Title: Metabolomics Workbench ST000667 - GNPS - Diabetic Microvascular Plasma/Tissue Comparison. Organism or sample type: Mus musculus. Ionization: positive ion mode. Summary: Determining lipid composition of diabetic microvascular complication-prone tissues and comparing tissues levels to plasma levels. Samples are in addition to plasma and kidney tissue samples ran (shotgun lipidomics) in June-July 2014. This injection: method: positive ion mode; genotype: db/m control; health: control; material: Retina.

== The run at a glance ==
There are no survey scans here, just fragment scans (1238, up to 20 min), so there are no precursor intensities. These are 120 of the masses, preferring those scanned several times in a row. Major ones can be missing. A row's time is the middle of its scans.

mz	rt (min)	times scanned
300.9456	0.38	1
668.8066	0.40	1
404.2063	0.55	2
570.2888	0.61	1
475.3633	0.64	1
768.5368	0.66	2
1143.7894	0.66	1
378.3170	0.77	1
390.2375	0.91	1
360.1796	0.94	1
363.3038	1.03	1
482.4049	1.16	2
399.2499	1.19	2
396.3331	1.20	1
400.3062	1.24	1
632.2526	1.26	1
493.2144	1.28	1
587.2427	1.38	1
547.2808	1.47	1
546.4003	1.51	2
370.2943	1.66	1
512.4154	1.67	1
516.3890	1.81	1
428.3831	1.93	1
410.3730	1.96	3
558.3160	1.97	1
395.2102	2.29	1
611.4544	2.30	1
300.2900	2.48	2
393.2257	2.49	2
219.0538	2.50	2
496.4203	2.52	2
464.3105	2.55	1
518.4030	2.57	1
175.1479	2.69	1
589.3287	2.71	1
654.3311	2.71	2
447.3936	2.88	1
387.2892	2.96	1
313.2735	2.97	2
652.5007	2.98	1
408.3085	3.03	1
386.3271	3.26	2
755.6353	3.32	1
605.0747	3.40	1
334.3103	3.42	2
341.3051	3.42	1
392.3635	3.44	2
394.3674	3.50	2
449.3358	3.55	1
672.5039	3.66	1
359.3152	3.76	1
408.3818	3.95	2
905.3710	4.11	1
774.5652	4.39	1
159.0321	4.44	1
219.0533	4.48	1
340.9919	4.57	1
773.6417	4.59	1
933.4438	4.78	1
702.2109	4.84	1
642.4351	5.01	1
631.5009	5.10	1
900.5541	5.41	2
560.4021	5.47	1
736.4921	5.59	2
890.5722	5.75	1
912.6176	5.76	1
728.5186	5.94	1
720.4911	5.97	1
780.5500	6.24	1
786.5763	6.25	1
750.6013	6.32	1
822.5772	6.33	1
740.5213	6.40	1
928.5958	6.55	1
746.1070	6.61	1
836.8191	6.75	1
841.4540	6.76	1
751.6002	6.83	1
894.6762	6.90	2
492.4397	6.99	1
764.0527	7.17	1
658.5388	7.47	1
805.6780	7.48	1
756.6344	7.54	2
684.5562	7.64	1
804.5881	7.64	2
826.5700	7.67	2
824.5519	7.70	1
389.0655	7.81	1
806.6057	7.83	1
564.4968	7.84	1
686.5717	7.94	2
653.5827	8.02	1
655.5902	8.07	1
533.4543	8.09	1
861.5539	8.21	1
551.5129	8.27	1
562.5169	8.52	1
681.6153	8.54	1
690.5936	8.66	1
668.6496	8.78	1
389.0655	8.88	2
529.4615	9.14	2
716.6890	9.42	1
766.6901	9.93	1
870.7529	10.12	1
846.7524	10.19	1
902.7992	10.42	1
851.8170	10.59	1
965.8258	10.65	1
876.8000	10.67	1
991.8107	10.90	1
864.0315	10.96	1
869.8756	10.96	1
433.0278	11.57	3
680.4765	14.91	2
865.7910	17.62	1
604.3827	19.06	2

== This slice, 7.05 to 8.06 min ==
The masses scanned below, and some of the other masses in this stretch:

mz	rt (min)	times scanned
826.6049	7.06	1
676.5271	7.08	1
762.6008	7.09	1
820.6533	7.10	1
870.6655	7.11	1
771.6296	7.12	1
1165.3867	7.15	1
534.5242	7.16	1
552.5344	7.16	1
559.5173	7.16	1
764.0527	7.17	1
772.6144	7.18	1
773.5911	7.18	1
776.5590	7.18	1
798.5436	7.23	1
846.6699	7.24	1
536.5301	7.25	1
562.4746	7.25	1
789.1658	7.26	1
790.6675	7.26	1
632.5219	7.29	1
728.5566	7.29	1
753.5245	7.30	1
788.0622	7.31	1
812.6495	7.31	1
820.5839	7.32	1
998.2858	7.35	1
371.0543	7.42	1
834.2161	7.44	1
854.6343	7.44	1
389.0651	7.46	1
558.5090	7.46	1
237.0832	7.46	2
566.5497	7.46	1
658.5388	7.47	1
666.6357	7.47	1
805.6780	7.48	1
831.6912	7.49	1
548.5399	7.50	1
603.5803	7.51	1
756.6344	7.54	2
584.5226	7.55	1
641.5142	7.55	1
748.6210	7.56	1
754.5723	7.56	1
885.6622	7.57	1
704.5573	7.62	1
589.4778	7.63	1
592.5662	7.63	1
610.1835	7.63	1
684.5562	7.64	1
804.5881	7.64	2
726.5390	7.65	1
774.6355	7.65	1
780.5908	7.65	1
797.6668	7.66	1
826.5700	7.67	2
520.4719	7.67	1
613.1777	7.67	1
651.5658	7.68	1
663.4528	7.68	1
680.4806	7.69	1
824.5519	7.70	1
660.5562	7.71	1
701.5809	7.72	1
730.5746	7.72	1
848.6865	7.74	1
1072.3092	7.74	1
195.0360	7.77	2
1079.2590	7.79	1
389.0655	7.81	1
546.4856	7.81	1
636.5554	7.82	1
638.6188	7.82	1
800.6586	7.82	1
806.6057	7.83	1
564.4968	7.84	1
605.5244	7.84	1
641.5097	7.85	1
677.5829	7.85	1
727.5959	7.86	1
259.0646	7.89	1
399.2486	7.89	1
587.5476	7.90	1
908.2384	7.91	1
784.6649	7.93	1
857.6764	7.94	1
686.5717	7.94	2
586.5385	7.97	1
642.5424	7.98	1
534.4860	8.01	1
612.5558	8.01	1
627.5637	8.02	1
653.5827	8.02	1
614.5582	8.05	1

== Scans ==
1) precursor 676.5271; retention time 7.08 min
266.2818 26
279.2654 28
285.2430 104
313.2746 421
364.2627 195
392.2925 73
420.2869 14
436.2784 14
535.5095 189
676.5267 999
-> Level 3: C37H74NO7P | [M+H]+ | PE O-32:1 or isomer. Sum composition; the individual chains are not resolved.
Annotated peaks:
  m/z 285.2430 C17H33O3+
  m/z 313.2746 C19H37O3+
  m/z 392.2925 C20H43NO4P+
  m/z 676.5267 C37H75NO7P+ (precursor)

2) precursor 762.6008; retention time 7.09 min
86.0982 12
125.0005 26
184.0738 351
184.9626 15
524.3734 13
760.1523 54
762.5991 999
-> Level 3: PC 34:0 | C42H84NO8P | [M+H]+.
Annotated peaks:
  m/z 125.0005 C2H6O4P+
  m/z 184.0738 C5H15NO4P+
  m/z 762.5991 C42H85NO8P+ (precursor)

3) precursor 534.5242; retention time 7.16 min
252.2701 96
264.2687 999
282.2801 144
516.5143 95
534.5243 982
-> Composition C35H68NO2+; not identified further.
Annotated peaks:
  m/z 252.2701 C17H34N+
  m/z 264.2687 C18H34N+
  m/z 282.2801 C18H36NO+
  m/z 516.5143 C35H66NO+ (H2O lost)
  m/z 534.5243 C35H68NO2+ (precursor)

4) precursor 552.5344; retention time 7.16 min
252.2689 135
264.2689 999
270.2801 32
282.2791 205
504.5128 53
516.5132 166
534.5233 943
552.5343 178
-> Fragments are those of a ceramide. Mass fits Cer 18:1;O2/17:0, C35H69NO3, as [M+H]+. Double-bond positions are not determined.
Annotated peaks:
  m/z 252.2689 C17H34N+
  m/z 264.2689 C18H34N+
  m/z 282.2791 C18H36NO+
  m/z 504.5128 C34H66NO+ (CH4O2 lost)
  m/z 516.5132 C35H66NO+ (2 H2O lost)
  m/z 534.5233 C35H68NO2+ (H2O lost)
  m/z 552.5343 C35H70NO3+ (precursor)

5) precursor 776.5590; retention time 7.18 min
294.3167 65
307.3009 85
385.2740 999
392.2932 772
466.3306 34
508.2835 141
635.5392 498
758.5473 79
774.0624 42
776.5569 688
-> A weak lead: PE O-40:7, C45H78NO7P, [M+H]+.
Annotated peaks:
  m/z 294.3167 C20H40N+
  m/z 307.3009 C21H39O+
  m/z 385.2740 C25H37O3+
  m/z 392.2932 C20H43NO4P+
  m/z 508.2835 C27H43NO6P+
  m/z 758.5473 C45H77NO6P+ (H2O lost)
  m/z 776.5569 C45H79NO7P+ (precursor)

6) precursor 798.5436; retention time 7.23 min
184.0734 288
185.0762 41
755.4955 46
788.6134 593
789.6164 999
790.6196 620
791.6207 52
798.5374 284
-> Comes out with scan 5, and the two masses fit one molecule, C45H78NO7P, as [M+H]+ there and [M+Na]+ here. That would make the ion C45H78NNaO7P+.

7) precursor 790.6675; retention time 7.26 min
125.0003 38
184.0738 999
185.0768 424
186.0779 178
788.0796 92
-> [M+H]+ of PC O-37:0, C45H92NO7P (rule-based lipid annotation). Only the total of carbons and double bonds is known.
Annotated peaks:
  m/z 184.0738 C5H15NO4P+

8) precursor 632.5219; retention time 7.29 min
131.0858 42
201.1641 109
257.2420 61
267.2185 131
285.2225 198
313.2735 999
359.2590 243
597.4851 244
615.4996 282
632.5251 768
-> DG 16:0_20:5, C39H66O5, [M+NH4]+; diacylglycerol by its class-specific fragments. Double-bond positions are not determined.
Annotated peaks:
  m/z 131.0858 C10H11+
  m/z 201.1641 C15H21+
  m/z 285.2225 C20H29O+
  m/z 313.2735 C19H37O3+
  m/z 359.2590 C23H35O3+
  m/z 615.4996 C39H67O5+ (NH3 lost)
  m/z 632.5251 C39H70NO5+ (precursor)

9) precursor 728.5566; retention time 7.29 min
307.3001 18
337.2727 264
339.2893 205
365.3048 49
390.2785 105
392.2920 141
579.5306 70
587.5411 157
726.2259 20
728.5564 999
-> Likely formula C41H78NO7P ([M+H]+, ion C41H79NO7P+).
Annotated peaks:
  m/z 307.3001 C21H39O+
  m/z 337.2727 C21H37O3+
  m/z 339.2893 C21H39O3+
  m/z 365.3048 C23H41O3+
  m/z 392.2920 C20H43NO4P+
  m/z 587.5411 C39H71O3+ (C2H8NO4P lost)
  m/z 728.5564 C41H79NO7P+ (precursor)

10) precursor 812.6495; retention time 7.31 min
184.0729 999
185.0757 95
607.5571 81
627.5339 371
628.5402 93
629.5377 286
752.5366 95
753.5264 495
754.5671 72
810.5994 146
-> Elutes with scan 7, and together they fit one molecule, C45H92NO7P, as [M+H]+ there and [M+Na]+ here. Going by this scan only: Ion formula probably C47H91NO7P+. This ion alone may not settle the call.
Annotated peaks:
  m/z 184.0729 C5H15NO4P+

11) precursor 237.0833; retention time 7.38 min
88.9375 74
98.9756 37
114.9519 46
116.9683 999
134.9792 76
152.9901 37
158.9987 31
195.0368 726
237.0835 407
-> Likely inorganic or metal-containing ion.

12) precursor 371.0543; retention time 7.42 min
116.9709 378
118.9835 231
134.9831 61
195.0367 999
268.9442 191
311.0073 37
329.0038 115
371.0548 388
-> Likely metal adduct ion.

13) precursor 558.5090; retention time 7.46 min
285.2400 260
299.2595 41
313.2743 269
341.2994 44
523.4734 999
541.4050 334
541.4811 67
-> Ion formula probably C33H68NO5+.
Annotated peaks:
  m/z 299.2595 C18H35O3+
  m/z 313.2743 C19H37O3+
  m/z 523.4734 C33H63O4+ (H2O + NH3 lost)
  m/z 541.4811 C33H65O5+ (NH3 lost)

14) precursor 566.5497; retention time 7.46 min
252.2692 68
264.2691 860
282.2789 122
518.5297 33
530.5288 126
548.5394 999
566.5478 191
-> Cer 18:1;O2/18:0, C36H71NO3, [M+H]+; ceramide by its class-specific fragments.
Annotated peaks:
  m/z 252.2692 C17H34N+
  m/z 264.2691 C18H34N+
  m/z 282.2789 C18H36NO+
  m/z 530.5288 C36H68NO+ (2 H2O lost)
  m/z 548.5394 C36H70NO2+ (H2O lost)
  m/z 566.5478 C36H72NO3+ (precursor)

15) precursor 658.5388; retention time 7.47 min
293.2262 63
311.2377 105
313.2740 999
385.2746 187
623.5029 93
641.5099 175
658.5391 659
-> Fragments are those of a diacylglycerol. Mass fits DG 16:0_22:6, C41H68O5, as [M+NH4]+.
Annotated peaks:
  m/z 293.2262 C22H29+
  m/z 311.2377 C22H31O+
  m/z 313.2740 C19H37O3+
  m/z 385.2746 C25H37O3+
  m/z 623.5029 C41H67O4+ (H2O + NH3 lost)
  m/z 658.5391 C41H72NO5+ (precursor)

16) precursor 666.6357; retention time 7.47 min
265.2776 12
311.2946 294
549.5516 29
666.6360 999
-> Formula candidates: C42H84NO4+ 0.21. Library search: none.

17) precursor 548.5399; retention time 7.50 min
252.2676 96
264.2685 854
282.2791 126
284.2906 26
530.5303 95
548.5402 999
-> Appears at about the same time as scan 14, and together they fit one molecule, C36H71NO3, as [M+H]+ there and [M+H-H2O]+ here. That would make the ion C36H70NO2+.
Annotated peaks:
  m/z 252.2676 C17H34N+
  m/z 264.2685 C18H34N+
  m/z 282.2791 C18H36NO+
  m/z 530.5303 C36H68NO+ (H2O lost)
  m/z 548.5402 C36H70NO2+ (precursor)

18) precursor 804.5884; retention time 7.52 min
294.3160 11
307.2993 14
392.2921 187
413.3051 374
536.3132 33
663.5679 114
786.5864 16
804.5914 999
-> A weak lead: PE O-42:7, C47H82NO7P, [M+H]+.
Annotated peaks:
  m/z 392.2921 C20H43NO4P+
  m/z 536.3132 C29H47NO6P+
  m/z 804.5914 C47H83NO7P+ (precursor)

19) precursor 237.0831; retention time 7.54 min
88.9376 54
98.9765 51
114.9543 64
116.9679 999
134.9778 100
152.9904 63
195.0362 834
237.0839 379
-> Likely inorganic or metal-containing ion.

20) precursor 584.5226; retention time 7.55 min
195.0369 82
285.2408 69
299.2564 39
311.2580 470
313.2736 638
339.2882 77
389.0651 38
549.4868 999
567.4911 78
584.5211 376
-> Fragments are those of a diacylglycerol. Mass fits DG 16:0_16:1, C35H66O5, as [M+NH4]+.
Annotated peaks:
  m/z 311.2580 C19H35O3+
  m/z 313.2736 C19H37O3+
  m/z 339.2882 C21H39O3+
  m/z 549.4868 C35H65O4+ (H2O + NH3 lost)
  m/z 584.5211 C35H70NO5+ (precursor)

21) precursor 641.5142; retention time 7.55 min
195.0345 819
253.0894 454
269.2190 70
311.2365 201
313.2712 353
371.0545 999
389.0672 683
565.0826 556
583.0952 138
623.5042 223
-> Elutes with scan 15, and the two masses fit one molecule, C41H68O5, as [M+NH4]+ there and [M+H]+ here. So this ion is probably C41H69O5+.

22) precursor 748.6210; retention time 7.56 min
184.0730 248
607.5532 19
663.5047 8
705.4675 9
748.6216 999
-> Level 3: PC O-34:0 | C42H86NO7P | [M+H]+. Only the total of carbons and double bonds is known.
Annotated peaks:
  m/z 184.0730 C5H15NO4P+
  m/z 748.6216 C42H87NO7P+ (precursor)

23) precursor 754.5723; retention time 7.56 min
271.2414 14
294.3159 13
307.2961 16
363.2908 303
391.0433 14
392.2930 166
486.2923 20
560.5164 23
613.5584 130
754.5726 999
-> A weak lead: PE O-38:4, C43H80NO7P, [M+H]+.
Annotated peaks:
  m/z 271.2414 C20H31+
  m/z 294.3159 C20H40N+
  m/z 363.2908 C23H39O3+
  m/z 392.2930 C20H43NO4P+
  m/z 560.5164 C33H71NO3P+ (C10H10O4 lost)
  m/z 613.5584 C41H73O3+ (C2H8NO4P lost)
  m/z 754.5726 C43H81NO7P+ (precursor)

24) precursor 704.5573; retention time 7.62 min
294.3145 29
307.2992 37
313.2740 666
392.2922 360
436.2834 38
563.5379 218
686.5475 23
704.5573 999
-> Likely formula C39H78NO7P ([M+H]+, ion C39H79NO7P+).
Annotated peaks:
  m/z 294.3145 C20H40N+
  m/z 307.2992 C21H39O+
  m/z 313.2740 C19H37O3+
  m/z 392.2922 C20H43NO4P+
  m/z 436.2834 C21H43NO6P+
  m/z 563.5379 C37H71O3+ (C2H8NO4P lost)
  m/z 704.5573 C39H79NO7P+ (precursor)

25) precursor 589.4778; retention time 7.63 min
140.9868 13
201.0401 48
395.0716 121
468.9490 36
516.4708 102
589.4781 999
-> Elutes with scan 20, and the two masses fit one molecule, C35H66O5, as [M+NH4]+ there and [M+Na]+ here. That would make the ion C35H66NaO5+.

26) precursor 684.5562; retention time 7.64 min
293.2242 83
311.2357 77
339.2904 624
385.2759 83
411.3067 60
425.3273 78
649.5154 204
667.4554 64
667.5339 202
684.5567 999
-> Lipid: DG 18:1_22:6 (C43H70O5, [M+NH4]+). Double-bond positions are not determined.
Annotated peaks:
  m/z 339.2904 C21H39O3+
  m/z 385.2759 C25H37O3+
  m/z 425.3273 C25H45O5+
  m/z 667.5339 C43H71O5+ (NH3 lost)
  m/z 684.5567 C43H74NO5+ (precursor)

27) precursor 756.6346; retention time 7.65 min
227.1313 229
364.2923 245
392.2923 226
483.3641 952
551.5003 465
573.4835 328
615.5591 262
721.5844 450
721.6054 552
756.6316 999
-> Ion formula probably C44H86NO8+. A better scan would help confirm this.

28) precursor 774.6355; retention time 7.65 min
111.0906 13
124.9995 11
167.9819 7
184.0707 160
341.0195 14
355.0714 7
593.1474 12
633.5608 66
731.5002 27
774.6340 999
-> Ion formula probably C44H89NO7P+.

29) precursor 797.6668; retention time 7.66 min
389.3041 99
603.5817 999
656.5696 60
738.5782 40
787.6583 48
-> Ion formula probably C47H90NO8+. The selected precursor is its M+1 isotope peak.

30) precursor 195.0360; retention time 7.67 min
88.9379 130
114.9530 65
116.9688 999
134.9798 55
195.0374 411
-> Likely inorganic or metal-containing ion.

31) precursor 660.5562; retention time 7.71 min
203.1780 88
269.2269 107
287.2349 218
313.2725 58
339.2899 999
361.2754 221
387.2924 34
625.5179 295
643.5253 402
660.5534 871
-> Fragments are those of a diacylglycerol. Mass fits DG 18:1_20:4, C41H70O5, as [M+NH4]+. Double-bond positions are not determined.
Annotated peaks:
  m/z 269.2269 C20H29+
  m/z 339.2899 C21H39O3+
  m/z 361.2754 C23H37O3+
  m/z 625.5179 C41H69O4+ (H2O + NH3 lost)
  m/z 660.5534 C41H74NO5+ (precursor)

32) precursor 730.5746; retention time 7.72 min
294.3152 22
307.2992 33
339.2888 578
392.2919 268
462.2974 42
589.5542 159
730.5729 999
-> Likely formula C41H80NO7P ([M+H]+, ion C41H81NO7P+).
Annotated peaks:
  m/z 307.2992 C21H39O+
  m/z 339.2888 C21H39O3+
  m/z 392.2919 C20H43NO4P+
  m/z 462.2974 C23H45NO6P+
  m/z 589.5542 C39H73O3+ (C2H8NO4P lost)
  m/z 730.5729 C41H81NO7P+ (precursor)

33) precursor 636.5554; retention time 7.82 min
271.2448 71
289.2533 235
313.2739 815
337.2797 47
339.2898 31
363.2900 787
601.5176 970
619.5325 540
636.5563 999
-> [M+NH4]+ of DG 16:0_20:3, C39H70O5 (rule-based lipid annotation).
Annotated peaks:
  m/z 289.2533 C20H33O+
  m/z 313.2739 C19H37O3+
  m/z 363.2900 C23H39O3+
  m/z 601.5176 C39H69O4+ (H2O + NH3 lost)
  m/z 619.5325 C39H71O5+ (NH3 lost)
  m/z 636.5563 C39H74NO5+ (precursor)

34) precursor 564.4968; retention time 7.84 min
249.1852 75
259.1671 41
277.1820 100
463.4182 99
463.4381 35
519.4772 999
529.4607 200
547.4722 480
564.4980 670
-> Ion formula probably C35H66NO4+.
Annotated peaks:
  m/z 249.1852 C16H25O2+
  m/z 519.4772 C34H63O3+ (CH3NO lost)
  m/z 529.4607 C35H61O3+ (H2O + NH3 lost)
  m/z 547.4722 C35H63O4+ (NH3 lost)
  m/z 564.4980 C35H66NO4+ (precursor)

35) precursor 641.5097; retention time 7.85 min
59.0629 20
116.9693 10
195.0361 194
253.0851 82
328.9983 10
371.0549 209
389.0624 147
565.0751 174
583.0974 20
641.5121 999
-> Appears at about the same time as scan 33, and the two masses fit one molecule, C39H70O5, as [M+NH4]+ there and [M+Na]+ here. That would make the ion C39H70NaO5+.

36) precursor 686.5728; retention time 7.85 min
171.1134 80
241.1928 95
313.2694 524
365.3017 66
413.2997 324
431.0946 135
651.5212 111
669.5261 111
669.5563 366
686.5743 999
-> Ion formula probably C43H76NO5+. A better scan would help confirm this.

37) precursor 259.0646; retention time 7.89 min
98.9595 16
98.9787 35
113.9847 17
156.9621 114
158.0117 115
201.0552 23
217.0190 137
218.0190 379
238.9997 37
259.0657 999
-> Likely iron adduct ion: FeC13H17NO+.

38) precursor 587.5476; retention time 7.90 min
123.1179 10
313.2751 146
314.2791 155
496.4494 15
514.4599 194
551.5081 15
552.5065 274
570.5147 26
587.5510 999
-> Ion formula probably C36H72N2NaO2+. This ion alone may not settle the call.

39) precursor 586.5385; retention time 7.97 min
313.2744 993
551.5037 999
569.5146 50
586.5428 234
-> diacylglycerol; DG 16:0_16:0; C35H68O5; [M+NH4]+.
Annotated peaks:
  m/z 313.2744 C19H37O3+
  m/z 551.5037 C35H67O4+ (H2O + NH3 lost)
  m/z 569.5146 C35H69O5+ (NH3 lost)
  m/z 586.5428 C35H72NO5+ (precursor)

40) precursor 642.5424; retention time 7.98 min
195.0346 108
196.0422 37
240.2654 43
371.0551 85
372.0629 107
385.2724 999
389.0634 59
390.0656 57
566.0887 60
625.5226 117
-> Likely formula C41H68O4 ([M+NH4]+, ion C41H72NO4+). A better scan would help confirm this.
Annotated peaks:
  m/z 385.2724 C25H37O3+
  m/z 625.5226 C41H69O4+ (NH3 lost)

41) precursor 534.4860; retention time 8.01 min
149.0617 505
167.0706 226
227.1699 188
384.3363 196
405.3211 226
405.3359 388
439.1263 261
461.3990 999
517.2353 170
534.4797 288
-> Composition C34H64NO3+; not identified further. A better scan would help confirm this.

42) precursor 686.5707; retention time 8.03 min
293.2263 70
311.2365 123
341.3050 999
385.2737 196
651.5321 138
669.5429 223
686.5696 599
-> Fragments are those of a diacylglycerol. Mass fits DG 18:0_22:6, C43H72O5, as [M+NH4]+. Chain lengths come from the fragments; sn-positions and double-bond positions are open.
Annotated peaks:
  m/z 293.2263 C22H29+
  m/z 311.2365 C22H31O+
  m/z 341.3050 C21H41O3+
  m/z 385.2737 C25H37O3+
  m/z 669.5429 C43H73O5+ (NH3 lost)
  m/z 686.5696 C43H76NO5+ (precursor)

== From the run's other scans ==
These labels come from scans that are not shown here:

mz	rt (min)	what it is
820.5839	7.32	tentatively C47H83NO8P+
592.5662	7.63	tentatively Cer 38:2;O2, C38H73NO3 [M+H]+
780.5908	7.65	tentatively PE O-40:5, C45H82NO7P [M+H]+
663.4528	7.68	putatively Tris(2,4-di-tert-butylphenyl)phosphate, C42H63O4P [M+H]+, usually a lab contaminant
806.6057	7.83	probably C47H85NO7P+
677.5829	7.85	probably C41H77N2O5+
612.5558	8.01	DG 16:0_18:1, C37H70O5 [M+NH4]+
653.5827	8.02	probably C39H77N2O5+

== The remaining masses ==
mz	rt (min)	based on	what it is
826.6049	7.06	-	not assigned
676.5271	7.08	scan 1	tentatively PE O-32:1 or an isomer, C37H74NO7P [M+H]+
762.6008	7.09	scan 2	PC 34:0, C42H84NO8P [M+H]+
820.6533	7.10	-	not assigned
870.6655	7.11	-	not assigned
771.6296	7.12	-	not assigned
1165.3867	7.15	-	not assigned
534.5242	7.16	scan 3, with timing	probably [M+H-H2O]+ of the molecule that gives 552.5344 (Cer 18:1;O2/17:0)
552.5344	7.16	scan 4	Cer 18:1;O2/17:0, C35H69NO3 [M+H]+
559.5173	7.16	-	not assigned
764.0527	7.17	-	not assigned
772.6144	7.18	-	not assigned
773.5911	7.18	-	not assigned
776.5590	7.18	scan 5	tentatively PE O-40:7, C45H78NO7P [M+H]+
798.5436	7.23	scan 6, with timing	probably [M+Na]+ of the molecule that gives 776.5590 (tentatively PE O-40:7)
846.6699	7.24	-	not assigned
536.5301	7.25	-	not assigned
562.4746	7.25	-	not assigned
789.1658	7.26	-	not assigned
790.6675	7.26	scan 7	PC O-37:0, C45H92NO7P [M+H]+
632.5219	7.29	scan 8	DG 16:0_20:5, C39H66O5 [M+NH4]+
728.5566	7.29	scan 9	probably C41H78NO7P [M+H]+
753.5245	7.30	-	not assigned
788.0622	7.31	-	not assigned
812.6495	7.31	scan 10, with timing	tentatively C47H91NO7P+, though it may just be [M+Na]+ of the molecule that gives 790.6675 (PC O-37:0)
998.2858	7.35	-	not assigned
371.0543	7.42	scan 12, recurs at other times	probably a metal adduct ion (perhaps background, or a peak's tail)
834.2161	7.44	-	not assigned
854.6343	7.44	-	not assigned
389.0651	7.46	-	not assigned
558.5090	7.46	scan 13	tentatively C33H68NO5+
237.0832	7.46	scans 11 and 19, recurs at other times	probably an inorganic or metal-containing ion (perhaps background, or a peak's tail)
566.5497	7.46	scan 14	Cer 18:1;O2/18:0, C36H71NO3 [M+H]+
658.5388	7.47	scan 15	DG 16:0_22:6, C41H68O5 [M+NH4]+
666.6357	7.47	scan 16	not assigned
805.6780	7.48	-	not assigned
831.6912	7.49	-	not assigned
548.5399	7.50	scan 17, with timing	probably [M+H-H2O]+ of the molecule that gives 566.5497 (Cer 18:1;O2/18:0)
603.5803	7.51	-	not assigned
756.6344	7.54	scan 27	tentatively C44H86NO8+
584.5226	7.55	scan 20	DG 16:0_16:1, C35H66O5 [M+NH4]+
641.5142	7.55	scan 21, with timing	probably [M+H]+ of the molecule that gives 658.5388 (DG 16:0_22:6)
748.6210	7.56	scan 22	PC O-34:0, C42H86NO7P [M+H]+
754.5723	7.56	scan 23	tentatively PE O-38:4, C43H80NO7P [M+H]+
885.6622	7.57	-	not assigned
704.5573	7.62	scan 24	probably C39H78NO7P [M+H]+
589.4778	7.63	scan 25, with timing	probably [M+Na]+ of the molecule that gives 584.5226 (DG 16:0_16:1)
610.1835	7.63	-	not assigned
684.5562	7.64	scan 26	DG 18:1_22:6, C43H70O5 [M+NH4]+
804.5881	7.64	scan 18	tentatively PE O-42:7, C47H82NO7P [M+H]+
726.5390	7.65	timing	probably [M+Na]+ of the molecule that gives 704.5573 (C39H78NO7P)
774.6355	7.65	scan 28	tentatively C44H89NO7P+
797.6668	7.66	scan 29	perhaps an isotope peak of C47H90NO8+
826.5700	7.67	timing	probably [M+Na]+ of the molecule that gives 804.5881 (tentatively PE O-42:7)
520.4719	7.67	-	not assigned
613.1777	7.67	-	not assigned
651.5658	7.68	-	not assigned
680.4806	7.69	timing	probably [M+NH4]+ of the molecule that gives 663.4528 (putatively Tris(2,4-di-tert-butylphenyl)phosphate), usually a lab contaminant
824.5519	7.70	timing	probably [M+2Na-H]+ of the molecule that gives 780.5908 (tentatively PE O-40:5)
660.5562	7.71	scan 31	DG 18:1_20:4, C41H70O5 [M+NH4]+
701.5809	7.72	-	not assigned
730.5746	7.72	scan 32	probably C41H80NO7P [M+H]+
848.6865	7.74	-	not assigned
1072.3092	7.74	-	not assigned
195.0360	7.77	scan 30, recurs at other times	probably an inorganic or metal-containing ion (perhaps background, or a peak's tail)
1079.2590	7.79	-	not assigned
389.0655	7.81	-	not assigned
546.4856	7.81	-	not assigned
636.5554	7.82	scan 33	DG 16:0_20:3, C39H70O5 [M+NH4]+
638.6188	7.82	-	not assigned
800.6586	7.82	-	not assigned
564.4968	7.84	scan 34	tentatively C35H66NO4+
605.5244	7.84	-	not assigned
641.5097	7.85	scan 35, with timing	probably [M+Na]+ of the molecule that gives 636.5554 (DG 16:0_20:3)
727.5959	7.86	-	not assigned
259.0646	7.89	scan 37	probably an iron adduct ion
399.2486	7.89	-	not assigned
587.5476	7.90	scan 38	tentatively C36H72N2NaO2+
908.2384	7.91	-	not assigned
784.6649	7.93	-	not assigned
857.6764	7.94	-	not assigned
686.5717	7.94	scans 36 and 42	DG 18:0_22:6, C43H72O5 [M+NH4]+
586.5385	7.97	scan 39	DG 16:0_16:0, C35H68O5 [M+NH4]+
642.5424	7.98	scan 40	probably C41H68O4 [M+NH4]+
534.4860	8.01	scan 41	probably C34H64NO3+
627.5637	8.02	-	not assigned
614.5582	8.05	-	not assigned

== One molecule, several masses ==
- At 7.16 min, 2 masses probably come from one molecule, Cer 18:1;O2/17:0 (C35H69NO3): 552.5344 [M+H]+ and 534.5242 [M+H-H2O]+.
- At 7.18 min, 2 masses probably come from one molecule, tentatively PE O-40:7 (C45H78NO7P): 776.5590 [M+H]+ and 798.5436 [M+Na]+.
- At 7.46 min, 2 masses probably come from one molecule, Cer 18:1;O2/18:0 (C36H71NO3): 566.5497 [M+H]+ and 548.5399 [M+H-H2O]+.
- At 7.47 min, 2 masses probably come from one molecule, DG 16:0_22:6 (C41H68O5): 658.5388 [M+NH4]+ and 641.5142 [M+H]+.
- At 7.55 min, 2 masses probably come from one molecule, DG 16:0_16:1 (C35H66O5): 584.5226 [M+NH4]+ and 589.4778 [M+Na]+.
- At 7.62 min, 2 masses probably come from one molecule, C39H78NO7P: 704.5573 [M+H]+ and 726.5390 [M+Na]+.
- At 7.64 min, 2 masses probably come from one molecule, tentatively PE O-42:7 (C47H82NO7P): 804.5881 [M+H]+ and 826.5700 [M+Na]+.
- At 7.65 min, 2 masses probably come from one molecule, tentatively PE O-40:5 (C45H82NO7P): 780.5908 [M+H]+ and 824.5519 [M+2Na-H]+.
- At 7.68 min, 2 masses probably come from one molecule, putatively Tris(2,4-di-tert-butylphenyl)phosphate (C42H63O4P), usually a lab contaminant: 663.4528 [M+H]+ and 680.4806 [M+NH4]+.
- At 7.82 min, 2 masses probably come from one molecule, DG 16:0_20:3 (C39H70O5): 636.5554 [M+NH4]+ and 641.5097 [M+Na]+.